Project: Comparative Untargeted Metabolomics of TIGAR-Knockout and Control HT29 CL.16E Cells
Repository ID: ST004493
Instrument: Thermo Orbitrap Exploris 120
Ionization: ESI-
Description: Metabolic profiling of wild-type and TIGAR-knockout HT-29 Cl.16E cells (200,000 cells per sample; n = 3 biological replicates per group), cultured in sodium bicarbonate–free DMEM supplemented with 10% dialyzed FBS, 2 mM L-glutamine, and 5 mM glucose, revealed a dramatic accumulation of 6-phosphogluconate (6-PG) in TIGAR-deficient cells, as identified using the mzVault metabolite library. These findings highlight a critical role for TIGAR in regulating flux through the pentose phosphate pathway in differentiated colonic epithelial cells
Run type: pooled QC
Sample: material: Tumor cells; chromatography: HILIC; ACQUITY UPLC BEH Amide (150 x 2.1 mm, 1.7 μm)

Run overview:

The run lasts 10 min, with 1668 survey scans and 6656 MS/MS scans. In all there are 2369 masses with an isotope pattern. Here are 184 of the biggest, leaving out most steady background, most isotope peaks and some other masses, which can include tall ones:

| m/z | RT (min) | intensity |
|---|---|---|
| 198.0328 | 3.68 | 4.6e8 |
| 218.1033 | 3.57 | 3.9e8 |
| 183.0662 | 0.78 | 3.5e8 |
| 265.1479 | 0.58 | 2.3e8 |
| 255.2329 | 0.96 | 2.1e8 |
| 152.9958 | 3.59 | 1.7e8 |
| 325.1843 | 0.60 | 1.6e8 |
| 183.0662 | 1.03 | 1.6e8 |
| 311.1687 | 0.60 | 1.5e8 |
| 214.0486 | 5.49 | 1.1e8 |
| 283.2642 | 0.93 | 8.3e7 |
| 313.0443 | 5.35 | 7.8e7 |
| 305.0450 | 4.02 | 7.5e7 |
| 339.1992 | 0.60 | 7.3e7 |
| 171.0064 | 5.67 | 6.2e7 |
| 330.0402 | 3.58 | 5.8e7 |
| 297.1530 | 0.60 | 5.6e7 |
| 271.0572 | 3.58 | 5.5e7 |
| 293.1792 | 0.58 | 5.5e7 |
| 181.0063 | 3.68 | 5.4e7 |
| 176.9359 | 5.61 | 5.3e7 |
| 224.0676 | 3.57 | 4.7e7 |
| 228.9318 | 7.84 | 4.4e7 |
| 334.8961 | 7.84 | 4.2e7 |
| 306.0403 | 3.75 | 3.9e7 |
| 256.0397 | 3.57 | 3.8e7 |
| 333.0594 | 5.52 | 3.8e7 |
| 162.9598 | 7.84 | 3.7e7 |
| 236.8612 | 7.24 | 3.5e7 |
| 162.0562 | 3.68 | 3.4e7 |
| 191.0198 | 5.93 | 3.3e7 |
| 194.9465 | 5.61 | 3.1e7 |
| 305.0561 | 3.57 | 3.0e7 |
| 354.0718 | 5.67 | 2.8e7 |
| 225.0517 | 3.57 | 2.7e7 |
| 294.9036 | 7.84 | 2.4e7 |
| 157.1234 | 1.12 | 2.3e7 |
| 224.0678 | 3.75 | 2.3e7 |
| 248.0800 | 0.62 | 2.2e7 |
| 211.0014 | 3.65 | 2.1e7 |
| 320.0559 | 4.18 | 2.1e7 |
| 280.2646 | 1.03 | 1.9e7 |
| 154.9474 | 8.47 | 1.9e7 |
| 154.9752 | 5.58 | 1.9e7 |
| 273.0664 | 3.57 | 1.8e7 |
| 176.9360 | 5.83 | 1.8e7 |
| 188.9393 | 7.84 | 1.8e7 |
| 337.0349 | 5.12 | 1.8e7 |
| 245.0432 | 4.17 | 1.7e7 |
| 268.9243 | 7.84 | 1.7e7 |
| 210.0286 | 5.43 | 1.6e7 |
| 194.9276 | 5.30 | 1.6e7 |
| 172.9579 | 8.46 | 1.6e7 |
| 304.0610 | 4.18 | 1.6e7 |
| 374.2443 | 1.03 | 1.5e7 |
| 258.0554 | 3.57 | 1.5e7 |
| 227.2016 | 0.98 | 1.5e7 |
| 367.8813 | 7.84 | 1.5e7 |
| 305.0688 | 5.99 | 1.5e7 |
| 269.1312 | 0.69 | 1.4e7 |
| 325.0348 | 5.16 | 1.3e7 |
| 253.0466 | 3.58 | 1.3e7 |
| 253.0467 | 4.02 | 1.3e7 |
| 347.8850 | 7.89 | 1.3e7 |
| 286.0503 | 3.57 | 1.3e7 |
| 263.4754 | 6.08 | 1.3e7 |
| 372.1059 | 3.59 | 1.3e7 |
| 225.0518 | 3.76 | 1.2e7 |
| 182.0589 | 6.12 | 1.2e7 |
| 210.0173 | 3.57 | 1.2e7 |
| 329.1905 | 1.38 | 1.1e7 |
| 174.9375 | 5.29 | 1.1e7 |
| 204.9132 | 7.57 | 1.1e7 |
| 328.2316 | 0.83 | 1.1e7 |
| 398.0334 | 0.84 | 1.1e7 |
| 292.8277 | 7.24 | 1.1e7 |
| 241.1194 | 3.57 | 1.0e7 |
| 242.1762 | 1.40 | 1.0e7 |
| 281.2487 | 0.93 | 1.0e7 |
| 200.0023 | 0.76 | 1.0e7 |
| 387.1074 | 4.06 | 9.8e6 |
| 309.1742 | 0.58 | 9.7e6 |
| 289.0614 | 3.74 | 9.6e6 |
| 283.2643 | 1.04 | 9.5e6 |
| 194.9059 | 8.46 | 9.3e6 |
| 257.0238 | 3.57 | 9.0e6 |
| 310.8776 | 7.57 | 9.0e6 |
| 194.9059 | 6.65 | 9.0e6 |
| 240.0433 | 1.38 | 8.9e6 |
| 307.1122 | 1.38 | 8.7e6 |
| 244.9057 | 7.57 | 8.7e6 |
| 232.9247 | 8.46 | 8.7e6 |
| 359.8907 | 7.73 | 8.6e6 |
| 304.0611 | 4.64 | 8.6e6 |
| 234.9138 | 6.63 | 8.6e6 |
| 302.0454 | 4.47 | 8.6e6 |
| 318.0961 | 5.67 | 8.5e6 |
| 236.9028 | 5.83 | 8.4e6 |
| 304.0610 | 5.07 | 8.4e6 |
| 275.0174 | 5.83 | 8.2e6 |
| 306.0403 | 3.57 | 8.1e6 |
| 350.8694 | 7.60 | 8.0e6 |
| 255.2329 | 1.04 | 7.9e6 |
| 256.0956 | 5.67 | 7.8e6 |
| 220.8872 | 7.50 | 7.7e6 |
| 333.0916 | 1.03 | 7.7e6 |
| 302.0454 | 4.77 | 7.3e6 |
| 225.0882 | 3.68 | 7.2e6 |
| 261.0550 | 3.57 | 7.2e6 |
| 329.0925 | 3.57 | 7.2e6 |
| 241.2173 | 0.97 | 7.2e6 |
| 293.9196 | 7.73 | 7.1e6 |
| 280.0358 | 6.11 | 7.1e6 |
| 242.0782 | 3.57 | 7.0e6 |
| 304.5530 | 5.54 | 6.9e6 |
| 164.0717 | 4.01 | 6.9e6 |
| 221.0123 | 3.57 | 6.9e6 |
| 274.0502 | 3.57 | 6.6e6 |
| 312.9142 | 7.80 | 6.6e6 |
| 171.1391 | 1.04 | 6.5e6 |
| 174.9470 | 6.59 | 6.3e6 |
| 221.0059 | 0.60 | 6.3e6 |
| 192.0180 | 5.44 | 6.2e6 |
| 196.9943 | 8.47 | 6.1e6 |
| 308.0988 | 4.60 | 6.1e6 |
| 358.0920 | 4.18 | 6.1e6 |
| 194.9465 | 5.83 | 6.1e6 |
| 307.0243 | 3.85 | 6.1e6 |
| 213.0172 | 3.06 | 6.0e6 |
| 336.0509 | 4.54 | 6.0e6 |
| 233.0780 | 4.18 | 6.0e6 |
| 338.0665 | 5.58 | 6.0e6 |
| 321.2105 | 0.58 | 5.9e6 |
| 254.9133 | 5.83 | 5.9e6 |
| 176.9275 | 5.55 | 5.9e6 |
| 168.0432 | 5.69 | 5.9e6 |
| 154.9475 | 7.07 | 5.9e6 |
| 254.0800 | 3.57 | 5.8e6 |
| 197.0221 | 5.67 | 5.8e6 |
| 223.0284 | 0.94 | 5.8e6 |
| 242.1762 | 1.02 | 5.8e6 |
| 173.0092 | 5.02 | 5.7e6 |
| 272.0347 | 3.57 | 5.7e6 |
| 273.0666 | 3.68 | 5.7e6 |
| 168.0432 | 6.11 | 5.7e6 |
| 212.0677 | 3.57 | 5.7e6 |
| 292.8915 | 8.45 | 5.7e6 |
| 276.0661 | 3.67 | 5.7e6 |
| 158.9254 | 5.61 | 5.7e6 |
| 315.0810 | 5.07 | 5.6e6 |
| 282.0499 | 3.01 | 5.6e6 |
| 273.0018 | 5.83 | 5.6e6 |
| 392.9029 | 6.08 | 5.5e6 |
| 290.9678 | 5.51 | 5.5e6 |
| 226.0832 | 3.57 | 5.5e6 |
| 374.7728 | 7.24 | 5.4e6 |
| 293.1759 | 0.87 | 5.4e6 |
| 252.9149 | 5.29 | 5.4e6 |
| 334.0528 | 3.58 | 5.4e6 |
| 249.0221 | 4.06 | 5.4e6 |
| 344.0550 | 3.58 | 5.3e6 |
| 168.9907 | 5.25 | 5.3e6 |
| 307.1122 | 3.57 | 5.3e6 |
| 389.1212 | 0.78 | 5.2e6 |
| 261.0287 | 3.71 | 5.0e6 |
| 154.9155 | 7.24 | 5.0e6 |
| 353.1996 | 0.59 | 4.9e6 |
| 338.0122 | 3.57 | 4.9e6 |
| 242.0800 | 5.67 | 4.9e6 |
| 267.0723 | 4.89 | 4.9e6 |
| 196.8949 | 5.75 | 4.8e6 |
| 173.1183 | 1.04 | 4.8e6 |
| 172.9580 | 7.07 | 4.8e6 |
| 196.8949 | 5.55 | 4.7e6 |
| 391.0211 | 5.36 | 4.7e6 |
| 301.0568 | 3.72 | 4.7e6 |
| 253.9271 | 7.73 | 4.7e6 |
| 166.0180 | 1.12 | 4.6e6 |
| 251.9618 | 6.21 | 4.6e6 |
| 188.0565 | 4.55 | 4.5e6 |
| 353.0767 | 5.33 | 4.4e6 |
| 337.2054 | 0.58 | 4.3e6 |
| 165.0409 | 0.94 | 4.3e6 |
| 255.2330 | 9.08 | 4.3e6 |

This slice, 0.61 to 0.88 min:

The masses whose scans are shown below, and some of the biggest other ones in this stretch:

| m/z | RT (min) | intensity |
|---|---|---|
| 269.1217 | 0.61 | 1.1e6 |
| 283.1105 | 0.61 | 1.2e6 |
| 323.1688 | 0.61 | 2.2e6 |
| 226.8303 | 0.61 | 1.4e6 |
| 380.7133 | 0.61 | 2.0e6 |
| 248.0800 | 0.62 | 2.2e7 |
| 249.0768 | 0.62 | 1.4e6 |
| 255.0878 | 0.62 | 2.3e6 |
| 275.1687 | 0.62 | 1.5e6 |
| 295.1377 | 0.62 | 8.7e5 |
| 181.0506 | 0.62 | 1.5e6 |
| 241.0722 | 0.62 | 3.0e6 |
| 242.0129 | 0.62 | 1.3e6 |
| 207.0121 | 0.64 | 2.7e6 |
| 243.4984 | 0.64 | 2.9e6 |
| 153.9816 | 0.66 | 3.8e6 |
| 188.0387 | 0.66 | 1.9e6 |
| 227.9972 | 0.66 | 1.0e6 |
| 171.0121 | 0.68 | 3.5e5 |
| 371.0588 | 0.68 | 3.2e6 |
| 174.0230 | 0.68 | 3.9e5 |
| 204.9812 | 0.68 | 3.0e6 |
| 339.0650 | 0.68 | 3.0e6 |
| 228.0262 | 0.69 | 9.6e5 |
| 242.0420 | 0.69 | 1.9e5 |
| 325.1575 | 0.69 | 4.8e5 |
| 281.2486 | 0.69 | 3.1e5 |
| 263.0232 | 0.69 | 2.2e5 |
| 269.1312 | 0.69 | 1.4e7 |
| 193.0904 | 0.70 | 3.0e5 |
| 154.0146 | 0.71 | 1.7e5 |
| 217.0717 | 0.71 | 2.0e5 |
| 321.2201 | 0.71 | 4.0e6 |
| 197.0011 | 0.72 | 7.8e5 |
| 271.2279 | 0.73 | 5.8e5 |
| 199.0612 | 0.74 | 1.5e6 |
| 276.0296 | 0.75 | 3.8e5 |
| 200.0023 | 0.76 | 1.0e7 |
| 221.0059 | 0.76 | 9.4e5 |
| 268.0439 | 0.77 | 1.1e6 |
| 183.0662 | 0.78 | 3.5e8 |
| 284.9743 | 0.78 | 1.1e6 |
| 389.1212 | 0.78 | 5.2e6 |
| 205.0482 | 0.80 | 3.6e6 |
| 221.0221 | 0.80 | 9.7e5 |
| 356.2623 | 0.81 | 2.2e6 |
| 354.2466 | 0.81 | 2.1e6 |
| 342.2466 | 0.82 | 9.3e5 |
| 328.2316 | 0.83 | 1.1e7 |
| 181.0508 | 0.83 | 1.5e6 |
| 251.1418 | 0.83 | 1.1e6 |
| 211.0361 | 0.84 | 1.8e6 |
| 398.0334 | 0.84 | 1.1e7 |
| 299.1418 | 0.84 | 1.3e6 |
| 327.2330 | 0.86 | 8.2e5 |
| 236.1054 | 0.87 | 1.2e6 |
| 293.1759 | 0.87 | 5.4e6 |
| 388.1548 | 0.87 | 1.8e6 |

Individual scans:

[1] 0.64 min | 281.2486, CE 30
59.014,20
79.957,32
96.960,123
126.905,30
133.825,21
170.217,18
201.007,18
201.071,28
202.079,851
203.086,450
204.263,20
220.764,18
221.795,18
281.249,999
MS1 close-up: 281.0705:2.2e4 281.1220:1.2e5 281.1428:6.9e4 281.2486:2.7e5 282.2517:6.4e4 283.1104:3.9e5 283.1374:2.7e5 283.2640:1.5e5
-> The ion is C18H33O2-. Much of the strong signal is not assigned to this ion.

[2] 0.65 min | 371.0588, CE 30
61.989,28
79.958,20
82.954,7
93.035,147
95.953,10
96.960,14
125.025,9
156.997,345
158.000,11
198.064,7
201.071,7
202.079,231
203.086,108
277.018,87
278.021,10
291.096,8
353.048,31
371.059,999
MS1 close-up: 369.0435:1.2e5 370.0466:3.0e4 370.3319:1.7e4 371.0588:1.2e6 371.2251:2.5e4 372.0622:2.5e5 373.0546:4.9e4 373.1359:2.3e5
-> Candidate ion formulas, none certain: C13H16N4O5PS- 0.18. By mass alone: 93.035 C6H5O-. Often a marker: 93.035 (phenolate); isomers are possible.

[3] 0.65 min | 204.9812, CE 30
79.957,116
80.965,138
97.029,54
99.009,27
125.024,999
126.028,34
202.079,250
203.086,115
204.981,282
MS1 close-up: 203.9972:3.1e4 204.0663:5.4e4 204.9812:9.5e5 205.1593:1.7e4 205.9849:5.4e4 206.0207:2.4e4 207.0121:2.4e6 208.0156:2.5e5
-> C6H5O6S-; most likely C6H6O6S as [M-H]-. No structure assigned. Confidence 0.94.
Fragment ions:
- 80.965 HO3S- (loss of C6H4O3)
- 97.029 C5H5O2- (loss of CO4S)
- 125.024 C6H5O3- (loss of SO3)
- 204.981 C6H5O6S- (precursor)
Candidates for C6H6O6S [M-H]-, with the chance of each:
- 0.06 Pyrogallol-2-O-sulfate, O=S(=O)(O)Oc1c(O)cccc1O
- 0.06 4-hydroxycatechol sulfate, O=S(=O)(O)Oc1cc(O)ccc1O
- 0.04 Pyrogallol-1-O-sulphate, O=S(=O)(O)Oc1cccc(O)c1O
- 0.04 (3,4-dihydroxyphenyl) hydrogen sulfate, O=S(=O)(O)Oc1ccc(O)c(O)c1 (in silico)
- 0.80 none of these

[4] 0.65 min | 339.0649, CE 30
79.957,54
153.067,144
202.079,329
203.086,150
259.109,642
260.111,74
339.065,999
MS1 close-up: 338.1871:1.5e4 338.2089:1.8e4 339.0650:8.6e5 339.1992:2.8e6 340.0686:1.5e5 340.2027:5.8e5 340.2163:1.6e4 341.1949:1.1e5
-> Precursor loses SO3 to 259.109. By mass alone: 153.067 C7H9N2O2-. The spectrum may be mixed.

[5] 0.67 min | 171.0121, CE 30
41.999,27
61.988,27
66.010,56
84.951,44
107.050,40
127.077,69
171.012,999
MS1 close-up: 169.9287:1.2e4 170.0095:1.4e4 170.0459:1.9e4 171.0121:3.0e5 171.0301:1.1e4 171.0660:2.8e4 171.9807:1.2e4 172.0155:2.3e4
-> Best ion formula, uncertain: C7H7O3S-.

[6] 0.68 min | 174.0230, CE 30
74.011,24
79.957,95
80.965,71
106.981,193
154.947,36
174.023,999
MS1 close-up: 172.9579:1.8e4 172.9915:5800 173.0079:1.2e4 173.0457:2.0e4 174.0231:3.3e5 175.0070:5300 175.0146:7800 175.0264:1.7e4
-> C6H8NO3S-; most likely C6H9NO3S as [M-H]-. No structure assigned. Confidence 0.88.
Fragment ions:
- 80.965 HO3S- (loss of C6H7N)
- 106.981 C2H3O3S- (loss of C4H5N)
- 174.023 C6H8NO3S- (precursor)
Candidates for C6H9NO3S [M-H]-, with the chance of each:
- 0.10 3-methyl-1,2-dihydropyridine-2-sulfonic acid, CC1=CC=CNC1S(=O)(=O)O
- 0.05 3-(cyanomethyl)cyclobutane-1-sulfonic acid, N#CCC1CC(S(=O)(=O)O)C1
- 0.04 4-methyl-1,2-dihydropyridine-2-sulfonic acid, CC1=CC(S(=O)(=O)O)NC=C1
- 0.04 3-amino-2-methylidenecyclopent-3-ene-1-sulfonic acid, C=C1C(N)=CCC1S(=O)(=O)O
- 0.77 none of these

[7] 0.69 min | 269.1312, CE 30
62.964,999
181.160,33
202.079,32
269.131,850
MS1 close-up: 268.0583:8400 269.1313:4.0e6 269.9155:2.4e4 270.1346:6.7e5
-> Best ion formula, uncertain: C14H22O3P-. Confidence 0.57.

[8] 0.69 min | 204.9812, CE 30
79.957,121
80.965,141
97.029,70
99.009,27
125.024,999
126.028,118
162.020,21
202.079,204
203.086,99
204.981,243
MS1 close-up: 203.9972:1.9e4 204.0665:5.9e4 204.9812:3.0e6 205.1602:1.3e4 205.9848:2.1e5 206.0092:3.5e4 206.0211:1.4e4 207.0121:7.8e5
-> C6H5O6S-; most likely C6H6O6S as [M-H]-. No structure assigned. Confidence 0.95.
Fragment ions:
- 80.965 HO3S- (loss of C6H4O3)
- 97.029 C5H5O2- (loss of CO4S)
- 125.024 C6H5O3- (loss of SO3)
- 204.981 C6H5O6S- (precursor)
Candidates for C6H6O6S [M-H]-, with the chance of each:
- 0.06 Pyrogallol-2-O-sulfate, O=S(=O)(O)Oc1c(O)cccc1O
- 0.06 4-hydroxycatechol sulfate, O=S(=O)(O)Oc1cc(O)ccc1O
- 0.04 Pyrogallol-1-O-sulphate, O=S(=O)(O)Oc1cccc(O)c1O
- 0.04 (3,4-dihydroxyphenyl) hydrogen sulfate, O=S(=O)(O)Oc1ccc(O)c(O)c1 (in silico)
- 0.80 none of these

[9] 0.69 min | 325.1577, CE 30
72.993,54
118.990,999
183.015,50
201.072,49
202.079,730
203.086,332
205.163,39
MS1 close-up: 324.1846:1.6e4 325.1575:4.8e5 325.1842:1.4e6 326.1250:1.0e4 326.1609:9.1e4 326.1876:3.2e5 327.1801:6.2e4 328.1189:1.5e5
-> Candidate ion formulas, none certain: C17H26O4P- 0.46. By mass alone: 72.993 C2HO3-. The spectrum may be mixed.

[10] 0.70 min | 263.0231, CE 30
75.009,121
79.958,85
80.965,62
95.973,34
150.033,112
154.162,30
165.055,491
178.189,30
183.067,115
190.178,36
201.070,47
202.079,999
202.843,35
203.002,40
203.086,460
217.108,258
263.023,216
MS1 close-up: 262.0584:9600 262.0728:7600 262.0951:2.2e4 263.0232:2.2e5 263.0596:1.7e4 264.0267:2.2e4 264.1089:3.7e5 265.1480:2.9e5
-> Probably not a sample metabolite as such: calcium adduct ion, CaC11H11O5-. Confidence 0.60.

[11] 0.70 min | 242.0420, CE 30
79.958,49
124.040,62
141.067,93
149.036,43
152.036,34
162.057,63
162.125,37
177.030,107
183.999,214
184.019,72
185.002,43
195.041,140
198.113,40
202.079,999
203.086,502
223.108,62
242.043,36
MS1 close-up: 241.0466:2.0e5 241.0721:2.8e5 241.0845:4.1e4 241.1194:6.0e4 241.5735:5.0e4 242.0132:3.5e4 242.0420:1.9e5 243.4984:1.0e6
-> Best ion formula, uncertain: C8H8N3O6-. This ion alone may not settle the call. Much of the strong signal is not assigned to this ion. The spectrum may be mixed.

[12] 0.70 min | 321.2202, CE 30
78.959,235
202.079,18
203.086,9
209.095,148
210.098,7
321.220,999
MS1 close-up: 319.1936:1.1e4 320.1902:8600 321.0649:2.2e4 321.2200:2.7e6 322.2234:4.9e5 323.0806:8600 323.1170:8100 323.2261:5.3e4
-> C16H34O4P-; most likely C16H35O4P as [M-H]-. No structure assigned. Confidence 0.97. Likely class: Organic phosphoric acids and derivatives.
Fragment ions:
- 78.959 O3P-
- 209.095 C8H18O4P- (loss of C8H16)
- 321.220 C16H34O4P- (precursor)
Candidates for C16H35O4P [M-H]-, with the chance of each:
- 0.16 Bis(2-ethylhexyl) phosphate, CCCCC(CC)COP(=O)(O)OCC(CC)CCCC
- 0.08 dioctyl hydrogen phosphate, CCCCCCCCOP(=O)(O)OCCCCCCCC
- 0.03 hexadecyl dihydrogen phosphate, CCCCCCCCCCCCCCCCOP(=O)(O)O
- 0.73 none of these

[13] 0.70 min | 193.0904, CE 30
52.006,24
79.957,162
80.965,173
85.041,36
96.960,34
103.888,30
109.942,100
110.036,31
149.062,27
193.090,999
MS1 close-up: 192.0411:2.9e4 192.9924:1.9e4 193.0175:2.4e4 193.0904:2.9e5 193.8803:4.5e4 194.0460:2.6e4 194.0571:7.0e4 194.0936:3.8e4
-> C8H17O3S-; most likely C8H18O3S as [M-H]-. No structure assigned. Confidence 0.98.
Fragment ions:
- 80.965 HO3S- (loss of C8H16)
- 193.090 C8H17O3S- (precursor)
Candidates for C8H18O3S [M-H]-, with the chance of each:
- 0.44 octane-1-sulfonic acid, CCCCCCCCS(=O)(=O)O
- 0.56 none of these

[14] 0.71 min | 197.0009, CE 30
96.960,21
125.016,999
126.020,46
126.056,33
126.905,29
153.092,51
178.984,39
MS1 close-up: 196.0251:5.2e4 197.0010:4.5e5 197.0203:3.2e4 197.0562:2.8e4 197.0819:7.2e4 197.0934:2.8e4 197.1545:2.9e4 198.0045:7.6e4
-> C9H6ClO3-; most likely C9H7ClO3 as [M-H]-. No structure assigned. Confidence 0.96.
Fragment ions:
- 125.016 C7H6Cl- (loss of C2O3)
Candidates for C9H7ClO3 [M-H]-, with the chance of each:
- 0.06 3-(4-chlorophenyl)-2-oxopropanoic acid, O=C(O)C(=O)Cc1ccc(Cl)cc1
- 0.04 3-(3-chlorophenyl)-2-oxopropanoic acid, O=C(O)C(=O)Cc1cccc(Cl)c1
- 0.90 none of these

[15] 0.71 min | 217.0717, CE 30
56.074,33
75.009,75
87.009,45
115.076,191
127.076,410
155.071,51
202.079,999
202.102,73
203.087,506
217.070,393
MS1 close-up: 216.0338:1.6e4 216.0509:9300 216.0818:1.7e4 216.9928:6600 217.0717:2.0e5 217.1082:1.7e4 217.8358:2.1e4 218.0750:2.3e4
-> Best ion formula, uncertain: C9H13O6-. This ion alone may not settle the call. Much of the strong signal is not assigned to this ion.

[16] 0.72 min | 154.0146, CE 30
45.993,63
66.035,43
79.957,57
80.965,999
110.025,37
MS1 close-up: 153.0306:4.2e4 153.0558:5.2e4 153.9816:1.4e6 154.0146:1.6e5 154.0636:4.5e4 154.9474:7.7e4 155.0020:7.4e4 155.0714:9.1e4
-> C6H4NO4-; most likely C6H5NO4 as [M-H]-. No structure assigned. Much of the strong signal is not assigned to this ion. The spectrum may be mixed.

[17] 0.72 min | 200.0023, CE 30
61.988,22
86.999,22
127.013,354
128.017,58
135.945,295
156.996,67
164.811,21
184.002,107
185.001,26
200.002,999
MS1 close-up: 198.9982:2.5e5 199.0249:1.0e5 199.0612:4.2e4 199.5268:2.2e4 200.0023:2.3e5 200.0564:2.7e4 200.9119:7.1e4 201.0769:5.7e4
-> The ion is C7H6NO4S-. This scan alone may not settle the call.

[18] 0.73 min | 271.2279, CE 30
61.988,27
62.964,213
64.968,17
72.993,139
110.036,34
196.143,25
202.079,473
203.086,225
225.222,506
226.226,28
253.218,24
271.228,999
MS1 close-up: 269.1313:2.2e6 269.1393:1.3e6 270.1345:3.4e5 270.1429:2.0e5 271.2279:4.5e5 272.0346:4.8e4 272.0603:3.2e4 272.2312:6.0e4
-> Best ion formula, uncertain: C16H31O3-.

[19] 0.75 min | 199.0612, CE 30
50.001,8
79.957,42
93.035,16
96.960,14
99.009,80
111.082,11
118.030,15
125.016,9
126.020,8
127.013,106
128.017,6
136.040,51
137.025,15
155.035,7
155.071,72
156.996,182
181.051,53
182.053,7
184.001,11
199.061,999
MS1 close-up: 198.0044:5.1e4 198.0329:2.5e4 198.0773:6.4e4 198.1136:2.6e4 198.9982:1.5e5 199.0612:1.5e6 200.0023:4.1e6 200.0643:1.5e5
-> Best ion formula, uncertain: C9H11O5-.

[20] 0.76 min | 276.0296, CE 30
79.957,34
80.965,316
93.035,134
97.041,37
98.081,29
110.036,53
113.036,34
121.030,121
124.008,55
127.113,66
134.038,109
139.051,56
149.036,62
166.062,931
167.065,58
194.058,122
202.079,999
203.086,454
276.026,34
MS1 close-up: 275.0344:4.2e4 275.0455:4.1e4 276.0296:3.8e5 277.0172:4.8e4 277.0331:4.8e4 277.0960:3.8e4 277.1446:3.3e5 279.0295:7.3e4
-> Best ion formula, uncertain: C8H10N3O6S-. Confidence 0.75.
Fragment ions:
- 80.965 HO3S- (loss of C8H9N3O3)
- 93.035 C6H5O- (loss of C2H5N3O5S)
- 110.036 C4H4N3O- (loss of C4H6O5S)
- 121.030 C7H5O2- (loss of CH5N3O4S)
- 124.008 C2H6NO3S- (loss of C6H4N2O3)
- 139.051 C6H7N2O2- (loss of C2H3NO4S)
- 149.036 C7H5N2O2- (loss of CH5NO4S)
- 166.062 C7H8N3O2- (loss of CH2O4S)
- 194.058 C8H8N3O3- (loss of H2O3S)

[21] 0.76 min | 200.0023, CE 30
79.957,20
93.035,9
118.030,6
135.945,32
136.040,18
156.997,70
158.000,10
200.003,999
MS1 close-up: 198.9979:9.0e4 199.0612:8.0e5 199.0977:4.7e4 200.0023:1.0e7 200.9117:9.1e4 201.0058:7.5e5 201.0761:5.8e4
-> C7H6NO4S-; most likely C7H7NO4S as [M-H]-. No structure assigned. Confidence 0.96.
Fragment ions:
- 93.035 C6H5O- (loss of CHNO3S)
- 118.030 C7H4NO- (loss of H2O3S)
- 136.040 C7H6NO2- (loss of O2S)
- 156.997 C6H5O3S- (loss of HNCO)
- 200.003 C7H6NO4S- (precursor)
Candidates for C7H7NO4S [M-H]-, with the chance of each:
- 0.12 2-carbamoylbenzenesulfonic acid, NC(=O)c1ccccc1S(=O)(=O)O
- 0.11 3-carbamoylbenzene-1-sulfonic acid, NC(=O)c1cccc(S(=O)(=O)O)c1
- 0.04 4-carbamoylbenzenesulfonic acid, NC(=O)c1ccc(S(=O)(=O)O)cc1
- 0.73 none of these

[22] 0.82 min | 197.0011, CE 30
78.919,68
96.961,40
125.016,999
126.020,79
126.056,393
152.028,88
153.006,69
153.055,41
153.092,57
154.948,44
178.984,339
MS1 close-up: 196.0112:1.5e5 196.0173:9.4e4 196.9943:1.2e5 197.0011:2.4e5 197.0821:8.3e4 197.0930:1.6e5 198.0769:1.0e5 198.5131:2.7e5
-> C9H6ClO3-; most likely C9H7ClO3 as [M-H]-. No structure assigned. Confidence 0.93. Likely class: Benzene and substituted derivatives.
Fragment ions:
- 125.016 C7H6Cl- (loss of C2O3)

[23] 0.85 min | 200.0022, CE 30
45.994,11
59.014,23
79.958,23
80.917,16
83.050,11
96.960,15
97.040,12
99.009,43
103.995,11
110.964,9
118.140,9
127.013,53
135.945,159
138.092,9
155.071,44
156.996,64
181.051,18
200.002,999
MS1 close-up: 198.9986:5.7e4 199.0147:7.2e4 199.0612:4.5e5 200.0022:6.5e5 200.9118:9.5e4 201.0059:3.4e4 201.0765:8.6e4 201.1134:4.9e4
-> The ion is C7H6NO4S-. This scan alone may not settle the call.

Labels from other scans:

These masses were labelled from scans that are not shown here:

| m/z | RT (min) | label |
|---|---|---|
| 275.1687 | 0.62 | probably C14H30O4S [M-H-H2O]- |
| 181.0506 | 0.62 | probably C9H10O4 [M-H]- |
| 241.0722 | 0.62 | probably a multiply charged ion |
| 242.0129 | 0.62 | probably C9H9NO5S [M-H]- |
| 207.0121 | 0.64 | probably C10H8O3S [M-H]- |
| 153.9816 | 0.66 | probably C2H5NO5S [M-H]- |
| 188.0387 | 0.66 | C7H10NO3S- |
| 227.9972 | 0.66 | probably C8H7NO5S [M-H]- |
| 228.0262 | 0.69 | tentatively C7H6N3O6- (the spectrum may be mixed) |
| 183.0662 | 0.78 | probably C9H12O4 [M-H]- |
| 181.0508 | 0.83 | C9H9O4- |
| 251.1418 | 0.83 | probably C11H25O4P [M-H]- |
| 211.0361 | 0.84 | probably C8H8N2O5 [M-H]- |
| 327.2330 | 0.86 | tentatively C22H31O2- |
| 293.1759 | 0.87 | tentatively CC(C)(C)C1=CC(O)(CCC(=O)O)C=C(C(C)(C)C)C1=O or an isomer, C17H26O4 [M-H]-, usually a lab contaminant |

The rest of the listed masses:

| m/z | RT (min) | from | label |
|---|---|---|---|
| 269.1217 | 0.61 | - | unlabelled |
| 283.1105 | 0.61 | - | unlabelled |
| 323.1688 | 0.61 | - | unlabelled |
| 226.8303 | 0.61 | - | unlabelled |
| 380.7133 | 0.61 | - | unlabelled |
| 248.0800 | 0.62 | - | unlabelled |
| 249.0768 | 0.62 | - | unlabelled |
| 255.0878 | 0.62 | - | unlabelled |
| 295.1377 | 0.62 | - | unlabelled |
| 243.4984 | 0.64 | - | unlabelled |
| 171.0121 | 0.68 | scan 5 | tentatively C7H7O3S- |
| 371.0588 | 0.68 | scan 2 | unlabelled |
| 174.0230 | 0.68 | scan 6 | probably C6H9NO3S [M-H]- |
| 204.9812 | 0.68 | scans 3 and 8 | probably C6H6O6S [M-H]- |
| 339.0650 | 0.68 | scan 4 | unlabelled |
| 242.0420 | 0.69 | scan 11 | tentatively C8H8N3O6- (the spectrum may be mixed) |
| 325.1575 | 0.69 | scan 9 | unlabelled |
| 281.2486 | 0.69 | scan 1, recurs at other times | probably C18H33O2- (the spectrum may be mixed) (perhaps background, or a peak's tail) |
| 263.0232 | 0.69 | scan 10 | probably a calcium adduct ion |
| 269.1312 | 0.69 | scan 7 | tentatively C14H22O3P- |
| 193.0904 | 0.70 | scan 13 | probably C8H18O3S [M-H]- |
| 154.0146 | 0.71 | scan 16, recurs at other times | probably C6H5NO4 [M-H]- (the spectrum may be mixed) (perhaps background, or a peak's tail) |
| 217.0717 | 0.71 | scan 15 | tentatively C9H13O6- (the spectrum may be mixed) |
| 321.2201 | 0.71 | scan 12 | probably C16H35O4P [M-H]- |
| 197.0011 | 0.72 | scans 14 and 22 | probably C9H7ClO3 [M-H]- |
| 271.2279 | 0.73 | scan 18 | tentatively C16H31O3- |
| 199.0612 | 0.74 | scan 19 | tentatively C9H11O5- |
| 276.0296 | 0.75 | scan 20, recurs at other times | tentatively C8H10N3O6S- (perhaps background, or a peak's tail) |
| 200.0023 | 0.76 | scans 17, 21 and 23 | probably C7H7NO4S [M-H]- |
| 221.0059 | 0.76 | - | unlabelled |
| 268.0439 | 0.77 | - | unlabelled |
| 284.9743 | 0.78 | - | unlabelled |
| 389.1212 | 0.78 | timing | probably [2M+Na-2H]- of the molecule that gives 183.0662 (C9H12O4) |
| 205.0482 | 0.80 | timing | probably [M+Na-2H]- of the molecule that gives 183.0662 (C9H12O4) |
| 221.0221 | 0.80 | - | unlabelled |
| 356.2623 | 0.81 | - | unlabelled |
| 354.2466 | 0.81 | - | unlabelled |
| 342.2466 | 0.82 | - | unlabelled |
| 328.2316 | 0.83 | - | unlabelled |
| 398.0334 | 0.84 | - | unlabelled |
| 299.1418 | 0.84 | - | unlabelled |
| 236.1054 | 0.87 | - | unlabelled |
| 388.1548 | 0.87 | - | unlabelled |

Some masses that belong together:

- At 0.78 min, 3 masses probably come from one molecule, C9H12O4: 183.0662 [M-H]-, 205.0482 [M+Na-2H]- and 389.1212 [2M+Na-2H]-.